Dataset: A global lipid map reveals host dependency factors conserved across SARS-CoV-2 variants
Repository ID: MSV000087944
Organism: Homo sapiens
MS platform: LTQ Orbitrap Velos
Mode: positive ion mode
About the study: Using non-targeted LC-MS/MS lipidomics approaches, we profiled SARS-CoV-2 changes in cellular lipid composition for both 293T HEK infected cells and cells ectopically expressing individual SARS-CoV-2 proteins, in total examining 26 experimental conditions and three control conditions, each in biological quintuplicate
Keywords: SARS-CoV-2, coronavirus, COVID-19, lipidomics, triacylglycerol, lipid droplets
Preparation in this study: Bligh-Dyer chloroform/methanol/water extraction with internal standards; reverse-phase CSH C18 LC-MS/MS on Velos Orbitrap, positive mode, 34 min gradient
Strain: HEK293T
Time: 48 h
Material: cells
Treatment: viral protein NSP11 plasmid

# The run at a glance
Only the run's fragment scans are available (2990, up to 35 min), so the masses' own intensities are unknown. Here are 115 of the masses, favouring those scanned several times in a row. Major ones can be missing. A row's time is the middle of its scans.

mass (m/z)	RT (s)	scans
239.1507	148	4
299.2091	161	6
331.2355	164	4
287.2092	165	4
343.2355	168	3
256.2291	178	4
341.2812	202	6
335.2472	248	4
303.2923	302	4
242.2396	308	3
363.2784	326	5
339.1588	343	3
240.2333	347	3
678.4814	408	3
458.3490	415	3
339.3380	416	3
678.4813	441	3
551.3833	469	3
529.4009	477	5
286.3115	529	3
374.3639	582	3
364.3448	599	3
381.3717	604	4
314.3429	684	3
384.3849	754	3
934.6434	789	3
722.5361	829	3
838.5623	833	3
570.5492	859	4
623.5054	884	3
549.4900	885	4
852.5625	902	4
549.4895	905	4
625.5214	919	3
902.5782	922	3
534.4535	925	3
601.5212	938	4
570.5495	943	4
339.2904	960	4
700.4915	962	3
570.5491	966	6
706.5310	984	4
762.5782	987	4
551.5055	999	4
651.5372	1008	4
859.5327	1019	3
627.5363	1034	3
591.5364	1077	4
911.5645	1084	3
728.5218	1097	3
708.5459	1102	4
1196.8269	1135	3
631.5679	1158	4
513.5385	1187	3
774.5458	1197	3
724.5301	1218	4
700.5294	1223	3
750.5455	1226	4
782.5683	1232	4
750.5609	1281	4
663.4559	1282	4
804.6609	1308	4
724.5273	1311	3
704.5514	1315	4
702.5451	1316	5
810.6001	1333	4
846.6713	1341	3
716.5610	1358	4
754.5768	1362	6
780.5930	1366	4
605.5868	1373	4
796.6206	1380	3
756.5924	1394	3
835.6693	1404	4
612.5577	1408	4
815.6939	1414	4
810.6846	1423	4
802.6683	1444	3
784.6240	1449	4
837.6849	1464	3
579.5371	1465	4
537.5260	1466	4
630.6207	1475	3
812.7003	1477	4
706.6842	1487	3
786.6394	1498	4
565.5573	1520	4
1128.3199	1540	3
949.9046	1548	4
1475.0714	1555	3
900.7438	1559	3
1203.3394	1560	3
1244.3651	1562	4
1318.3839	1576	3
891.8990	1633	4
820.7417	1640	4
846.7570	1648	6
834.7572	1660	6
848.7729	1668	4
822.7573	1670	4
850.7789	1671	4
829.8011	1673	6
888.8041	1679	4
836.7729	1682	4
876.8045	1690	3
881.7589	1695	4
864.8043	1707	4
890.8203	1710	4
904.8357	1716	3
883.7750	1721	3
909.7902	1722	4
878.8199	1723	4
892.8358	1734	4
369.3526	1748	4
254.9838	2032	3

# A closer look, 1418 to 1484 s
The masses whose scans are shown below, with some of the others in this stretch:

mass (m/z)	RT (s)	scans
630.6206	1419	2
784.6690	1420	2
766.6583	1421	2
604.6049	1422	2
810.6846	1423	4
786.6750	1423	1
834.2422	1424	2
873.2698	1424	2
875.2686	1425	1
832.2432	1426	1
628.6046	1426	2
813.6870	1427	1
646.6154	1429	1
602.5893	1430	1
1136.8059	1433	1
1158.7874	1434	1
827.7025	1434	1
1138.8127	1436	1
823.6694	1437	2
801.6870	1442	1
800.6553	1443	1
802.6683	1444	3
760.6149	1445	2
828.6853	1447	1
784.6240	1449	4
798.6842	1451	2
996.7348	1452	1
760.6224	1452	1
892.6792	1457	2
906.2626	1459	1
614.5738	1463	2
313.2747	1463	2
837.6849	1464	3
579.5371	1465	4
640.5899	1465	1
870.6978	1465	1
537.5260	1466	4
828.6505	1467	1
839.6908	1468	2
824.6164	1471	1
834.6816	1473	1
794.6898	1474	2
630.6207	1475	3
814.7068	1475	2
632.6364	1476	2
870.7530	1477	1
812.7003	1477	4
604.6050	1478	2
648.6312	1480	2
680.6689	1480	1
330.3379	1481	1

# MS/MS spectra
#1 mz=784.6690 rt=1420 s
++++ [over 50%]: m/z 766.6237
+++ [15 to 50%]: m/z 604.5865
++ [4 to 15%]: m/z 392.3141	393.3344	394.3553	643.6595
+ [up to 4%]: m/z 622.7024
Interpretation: Ion formula probably C46H90NO8+. A better scan would help confirm this. Much of the strong signal is not assigned to this ion.

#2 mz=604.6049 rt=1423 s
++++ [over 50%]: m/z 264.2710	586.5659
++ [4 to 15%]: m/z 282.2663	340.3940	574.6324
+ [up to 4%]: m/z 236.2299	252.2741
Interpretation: Level 3: Cer 18:1;O2/22:0 | C40H79NO3 | [M+H-H2O]+.
Peak assignments: 340.3940 C23H50N+

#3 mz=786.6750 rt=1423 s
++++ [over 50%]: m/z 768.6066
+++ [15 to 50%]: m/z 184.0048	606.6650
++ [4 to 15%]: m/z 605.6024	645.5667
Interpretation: Ion formula probably C46H90NO8+. What was isolated is the M+2 isotope of that ion.

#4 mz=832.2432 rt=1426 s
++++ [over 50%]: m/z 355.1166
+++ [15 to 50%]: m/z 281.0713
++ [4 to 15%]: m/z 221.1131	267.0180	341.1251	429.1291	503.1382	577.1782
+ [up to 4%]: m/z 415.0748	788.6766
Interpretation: Reads as siloxane background ion. A better scan would help confirm this.

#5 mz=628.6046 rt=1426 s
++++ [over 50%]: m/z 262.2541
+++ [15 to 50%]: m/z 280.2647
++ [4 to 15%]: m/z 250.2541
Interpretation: Composition C42H78NO2+; not identified further.
Peak assignments: 280.2647 C18H34NO+; 262.2541 C18H32N+; 250.2541 C17H32N+

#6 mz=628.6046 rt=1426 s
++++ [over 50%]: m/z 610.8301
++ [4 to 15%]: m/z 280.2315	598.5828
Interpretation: Reads as inorganic or metal-containing ion.

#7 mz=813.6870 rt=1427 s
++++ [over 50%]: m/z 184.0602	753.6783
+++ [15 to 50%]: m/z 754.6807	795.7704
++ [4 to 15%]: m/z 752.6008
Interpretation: Ion formula probably C47H94N2O6P+.

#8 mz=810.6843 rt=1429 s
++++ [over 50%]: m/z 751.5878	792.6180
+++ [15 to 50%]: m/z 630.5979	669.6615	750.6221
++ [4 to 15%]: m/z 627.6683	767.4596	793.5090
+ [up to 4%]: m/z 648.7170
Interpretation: Ion formula probably C48H92NO8+. A better scan would help confirm this. Much of the strong signal is not assigned to this ion.

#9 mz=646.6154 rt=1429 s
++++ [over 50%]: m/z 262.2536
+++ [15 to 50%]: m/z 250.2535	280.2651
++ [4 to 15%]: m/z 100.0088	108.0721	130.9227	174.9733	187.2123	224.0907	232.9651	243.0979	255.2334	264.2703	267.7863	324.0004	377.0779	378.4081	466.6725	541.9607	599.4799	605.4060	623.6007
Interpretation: Ion C42H80NO3+, likely [M+H]+ of C42H79NO3; structure open. A better scan would help confirm this.
Peak assignments: 280.2651 C18H34NO+; 264.2703 C18H34N+; 262.2536 C18H32N+; 255.2334 C16H31O2+; 250.2535 C17H32N+

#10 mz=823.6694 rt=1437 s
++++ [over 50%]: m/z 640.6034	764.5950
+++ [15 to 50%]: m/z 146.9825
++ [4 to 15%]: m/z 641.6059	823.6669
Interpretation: Ion C46H93N2NaO6P+, likely [M+Na]+ of C46H93N2O6P; structure open. Class: Sphingolipids.
Peak assignments: 823.6669 precursor; 764.5950 C43H84NNaO6P+ (loss of C3H9N); 146.9825 C2H5NaO4P+

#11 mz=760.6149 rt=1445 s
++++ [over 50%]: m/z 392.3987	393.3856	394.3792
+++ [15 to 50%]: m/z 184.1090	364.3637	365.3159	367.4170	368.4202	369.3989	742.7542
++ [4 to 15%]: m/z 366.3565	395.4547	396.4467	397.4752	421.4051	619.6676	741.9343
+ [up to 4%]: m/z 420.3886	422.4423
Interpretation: Ion formula probably C43H85NO7P+. What was isolated is the M+2 isotope of that ion.

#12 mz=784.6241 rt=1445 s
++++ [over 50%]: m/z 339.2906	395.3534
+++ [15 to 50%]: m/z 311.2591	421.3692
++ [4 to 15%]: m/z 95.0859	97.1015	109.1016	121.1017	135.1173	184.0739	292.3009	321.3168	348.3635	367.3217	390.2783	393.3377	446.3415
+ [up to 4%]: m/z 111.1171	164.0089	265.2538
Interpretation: Lipid PE O-40:3 (C45H86NO7P, [M+H]+); chains and positions are not fixed.
Peak assignments: 446.3415 C24H49NO4P+; 421.3692 C27H49O3+; 395.3534 C25H47O3+; 393.3377 C25H45O3+; 390.2783 C20H41NO4P+; 367.3217 C23H43O3+; 348.3635 C24H46N+; 339.2906 C21H39O3+; 321.3168 C22H41O+; 311.2591 C19H35O3+; 292.3009 C20H38N+; 184.0739 C5H15NO4P+; 135.1173 C10H15+; 121.1017 C9H13+; 109.1016 C8H13+; 97.1015 C7H13+; 95.0859 C7H11+

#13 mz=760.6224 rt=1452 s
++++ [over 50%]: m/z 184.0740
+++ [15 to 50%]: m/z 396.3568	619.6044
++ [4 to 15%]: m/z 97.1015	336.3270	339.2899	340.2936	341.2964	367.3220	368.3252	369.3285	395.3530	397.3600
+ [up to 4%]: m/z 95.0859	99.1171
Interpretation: Composition C43H87NO7P+; not identified further. Class: Glycerophospholipids.
Peak assignments: 619.6044 C41H79O3+ (loss of C2H8NO4P); 395.3530 C25H47O3+; 367.3220 C23H43O3+; 339.2899 C21H39O3+; 336.3270 C22H42NO+; 184.0740 C5H15NO4P+; 97.1015 C7H13+

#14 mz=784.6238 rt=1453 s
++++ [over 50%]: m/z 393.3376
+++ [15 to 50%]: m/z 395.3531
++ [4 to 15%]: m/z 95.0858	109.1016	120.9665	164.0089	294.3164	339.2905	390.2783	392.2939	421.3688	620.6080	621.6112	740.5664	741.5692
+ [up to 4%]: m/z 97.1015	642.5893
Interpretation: Ion C45H87NO7P+, likely [M+H]+ of C45H86NO7P; structure open. Class: Glycerophospholipids.
Peak assignments: 421.3688 C27H49O3+; 395.3531 C25H47O3+; 393.3376 C25H45O3+; 392.2939 C20H43NO4P+; 390.2783 C20H41NO4P+; 339.2905 C21H39O3+; 294.3164 C20H40N+; 109.1016 C8H13+; 95.0858 C7H11+

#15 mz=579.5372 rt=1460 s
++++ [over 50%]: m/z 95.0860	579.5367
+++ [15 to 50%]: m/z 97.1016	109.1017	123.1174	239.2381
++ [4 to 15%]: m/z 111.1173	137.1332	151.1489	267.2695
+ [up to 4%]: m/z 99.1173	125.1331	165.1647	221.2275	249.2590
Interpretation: Composition C37H71O4+; not identified further. Class: Glycerolipids.
Peak assignments: 579.5367 precursor; 267.2695 C18H35O+; 249.2590 C18H33+; 239.2381 C16H31O+; 221.2275 C16H29+; 165.1647 C12H21+; 151.1489 C11H19+; 137.1332 C10H17+; 125.1331 C9H17+; 123.1174 C9H15+; 111.1173 C8H15+; 109.1017 C8H13+; 97.1016 C7H13+; 95.0860 C7H11+

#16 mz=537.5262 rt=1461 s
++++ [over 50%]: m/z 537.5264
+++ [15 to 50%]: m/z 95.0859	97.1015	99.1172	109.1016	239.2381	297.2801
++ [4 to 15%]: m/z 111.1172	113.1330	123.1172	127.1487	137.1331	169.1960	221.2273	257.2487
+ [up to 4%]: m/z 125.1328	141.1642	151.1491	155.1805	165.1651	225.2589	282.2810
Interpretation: Best formula C35H68O3 as [M+H]+; not identified further.
Peak assignments: 537.5264 precursor; 297.2801 C19H37O2+; 257.2487 C16H33O2+; 239.2381 C16H31O+; 225.2589 C16H33+; 221.2273 C16H29+; 169.1960 C12H25+; 165.1651 C12H21+; 155.1805 C11H23+; 151.1491 C11H19+; 141.1642 C10H21+; 137.1331 C10H17+; 127.1487 C9H19+; 125.1328 C9H17+; 123.1172 C9H15+; 113.1330 C8H17+; 111.1172 C8H15+; 109.1016 C8H13+; 99.1172 C7H15+; 97.1015 C7H13+; 95.0859 C7H11+

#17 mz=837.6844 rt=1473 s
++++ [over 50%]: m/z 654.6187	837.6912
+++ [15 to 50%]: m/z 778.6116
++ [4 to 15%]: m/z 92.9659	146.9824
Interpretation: Likely the lipid SM 42:1;O2 (C47H95N2O6P, [M+Na]+).
Peak assignments: 837.6912 precursor; 778.6116 C44H86NNaO6P+ (loss of C3H9N); 146.9824 C2H5NaO4P+

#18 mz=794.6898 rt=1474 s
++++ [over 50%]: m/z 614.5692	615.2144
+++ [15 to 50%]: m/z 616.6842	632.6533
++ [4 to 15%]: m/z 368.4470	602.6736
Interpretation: Composition C48H92NO7+; not identified further. A better scan would help confirm this.

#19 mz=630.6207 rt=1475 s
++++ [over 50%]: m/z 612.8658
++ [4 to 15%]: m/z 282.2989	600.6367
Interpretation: Reads as inorganic or metal-containing ion.

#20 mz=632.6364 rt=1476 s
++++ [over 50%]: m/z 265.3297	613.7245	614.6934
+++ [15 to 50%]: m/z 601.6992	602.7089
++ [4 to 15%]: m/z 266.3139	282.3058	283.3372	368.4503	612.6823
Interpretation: Composition C42H82NO2+; not identified further. A better scan would help confirm this. Much of the strong signal is not assigned to this ion.

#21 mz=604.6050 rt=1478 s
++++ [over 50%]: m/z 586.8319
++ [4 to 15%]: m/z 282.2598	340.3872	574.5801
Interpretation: Composition C40H78NO2+; not identified further. A better scan would help confirm this. Much of the strong signal is not assigned to this ion.

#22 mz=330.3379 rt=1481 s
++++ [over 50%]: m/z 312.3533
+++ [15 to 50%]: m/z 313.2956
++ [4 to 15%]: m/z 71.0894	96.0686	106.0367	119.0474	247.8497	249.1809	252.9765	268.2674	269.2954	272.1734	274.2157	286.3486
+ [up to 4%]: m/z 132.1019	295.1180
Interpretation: Ion formula probably C20H44NO2+. Much of the strong signal is not assigned to this ion.

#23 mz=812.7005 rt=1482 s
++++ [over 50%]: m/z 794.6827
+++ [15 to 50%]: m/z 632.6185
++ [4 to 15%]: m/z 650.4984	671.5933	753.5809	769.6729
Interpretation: Ion formula probably C48H94NO8+. A better scan would help confirm this.

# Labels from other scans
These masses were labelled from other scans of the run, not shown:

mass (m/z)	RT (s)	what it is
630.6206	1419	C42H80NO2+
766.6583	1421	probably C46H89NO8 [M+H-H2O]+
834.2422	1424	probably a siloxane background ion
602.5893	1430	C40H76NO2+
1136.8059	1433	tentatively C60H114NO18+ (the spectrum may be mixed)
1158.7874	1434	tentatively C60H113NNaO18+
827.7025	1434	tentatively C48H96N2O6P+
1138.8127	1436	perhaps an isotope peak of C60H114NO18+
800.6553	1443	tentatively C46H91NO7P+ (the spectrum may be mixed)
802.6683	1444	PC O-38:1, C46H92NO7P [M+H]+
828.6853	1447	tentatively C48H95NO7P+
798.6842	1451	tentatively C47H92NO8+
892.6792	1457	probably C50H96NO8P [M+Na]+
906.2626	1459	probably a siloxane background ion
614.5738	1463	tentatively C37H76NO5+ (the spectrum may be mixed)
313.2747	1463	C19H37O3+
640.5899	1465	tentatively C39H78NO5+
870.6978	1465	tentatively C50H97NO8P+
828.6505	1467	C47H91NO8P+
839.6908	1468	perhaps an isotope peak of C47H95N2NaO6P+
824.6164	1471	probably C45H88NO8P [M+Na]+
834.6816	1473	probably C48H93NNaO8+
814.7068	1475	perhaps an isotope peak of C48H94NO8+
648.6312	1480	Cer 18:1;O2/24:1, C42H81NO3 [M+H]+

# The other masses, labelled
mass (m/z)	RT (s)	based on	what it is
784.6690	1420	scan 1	tentatively C46H90NO8+ (the spectrum may be mixed)
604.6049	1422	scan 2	Cer 18:1;O2/22:0, C40H79NO3 [M+H-H2O]+
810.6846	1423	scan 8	tentatively C48H92NO8+ (the spectrum may be mixed)
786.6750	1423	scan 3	perhaps an isotope peak of C46H90NO8+
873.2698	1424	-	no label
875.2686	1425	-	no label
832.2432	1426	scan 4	probably a siloxane background ion
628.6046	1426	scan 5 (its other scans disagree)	C42H78NO2+
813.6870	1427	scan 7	tentatively C47H94N2O6P+
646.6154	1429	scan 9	probably C42H79NO3 [M+H]+
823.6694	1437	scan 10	probably C46H93N2O6P [M+Na]+
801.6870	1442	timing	probably [M+H]+ of the molecule that gives 823.6694 (C46H93N2O6P)
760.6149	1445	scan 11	perhaps an isotope peak of C43H85NO7P+
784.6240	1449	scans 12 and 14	PE O-40:3, C45H86NO7P [M+H]+
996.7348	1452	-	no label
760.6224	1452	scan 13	C43H87NO7P+
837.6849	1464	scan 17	likely SM 42:1;O2, C47H95N2O6P [M+Na]+
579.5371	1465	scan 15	C37H71O4+
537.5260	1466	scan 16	probably C35H68O3 [M+H]+
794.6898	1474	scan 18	probably C48H92NO7+
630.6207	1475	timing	probably [M+H-H2O]+ of the molecule that gives 648.6312 (Cer 18:1;O2/24:1)
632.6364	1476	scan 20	probably C42H82NO2+ (the spectrum may be mixed)
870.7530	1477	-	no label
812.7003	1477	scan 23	tentatively C48H94NO8+
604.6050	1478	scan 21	probably C40H78NO2+ (the spectrum may be mixed)
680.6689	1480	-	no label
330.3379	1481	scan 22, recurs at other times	tentatively C20H44NO2+ (the spectrum may be mixed) (perhaps background, or a peak's tail)

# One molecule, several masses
- At 1437 s, 2 masses probably come from one molecule, C46H93N2O6P: 823.6694 [M+Na]+ and 801.6870 [M+H]+.
- At 1480 s, 2 masses probably come from one molecule, Cer 18:1;O2/24:1 (C42H81NO3): 648.6312 [M+H]+ and 630.6207 [M+H-H2O]+.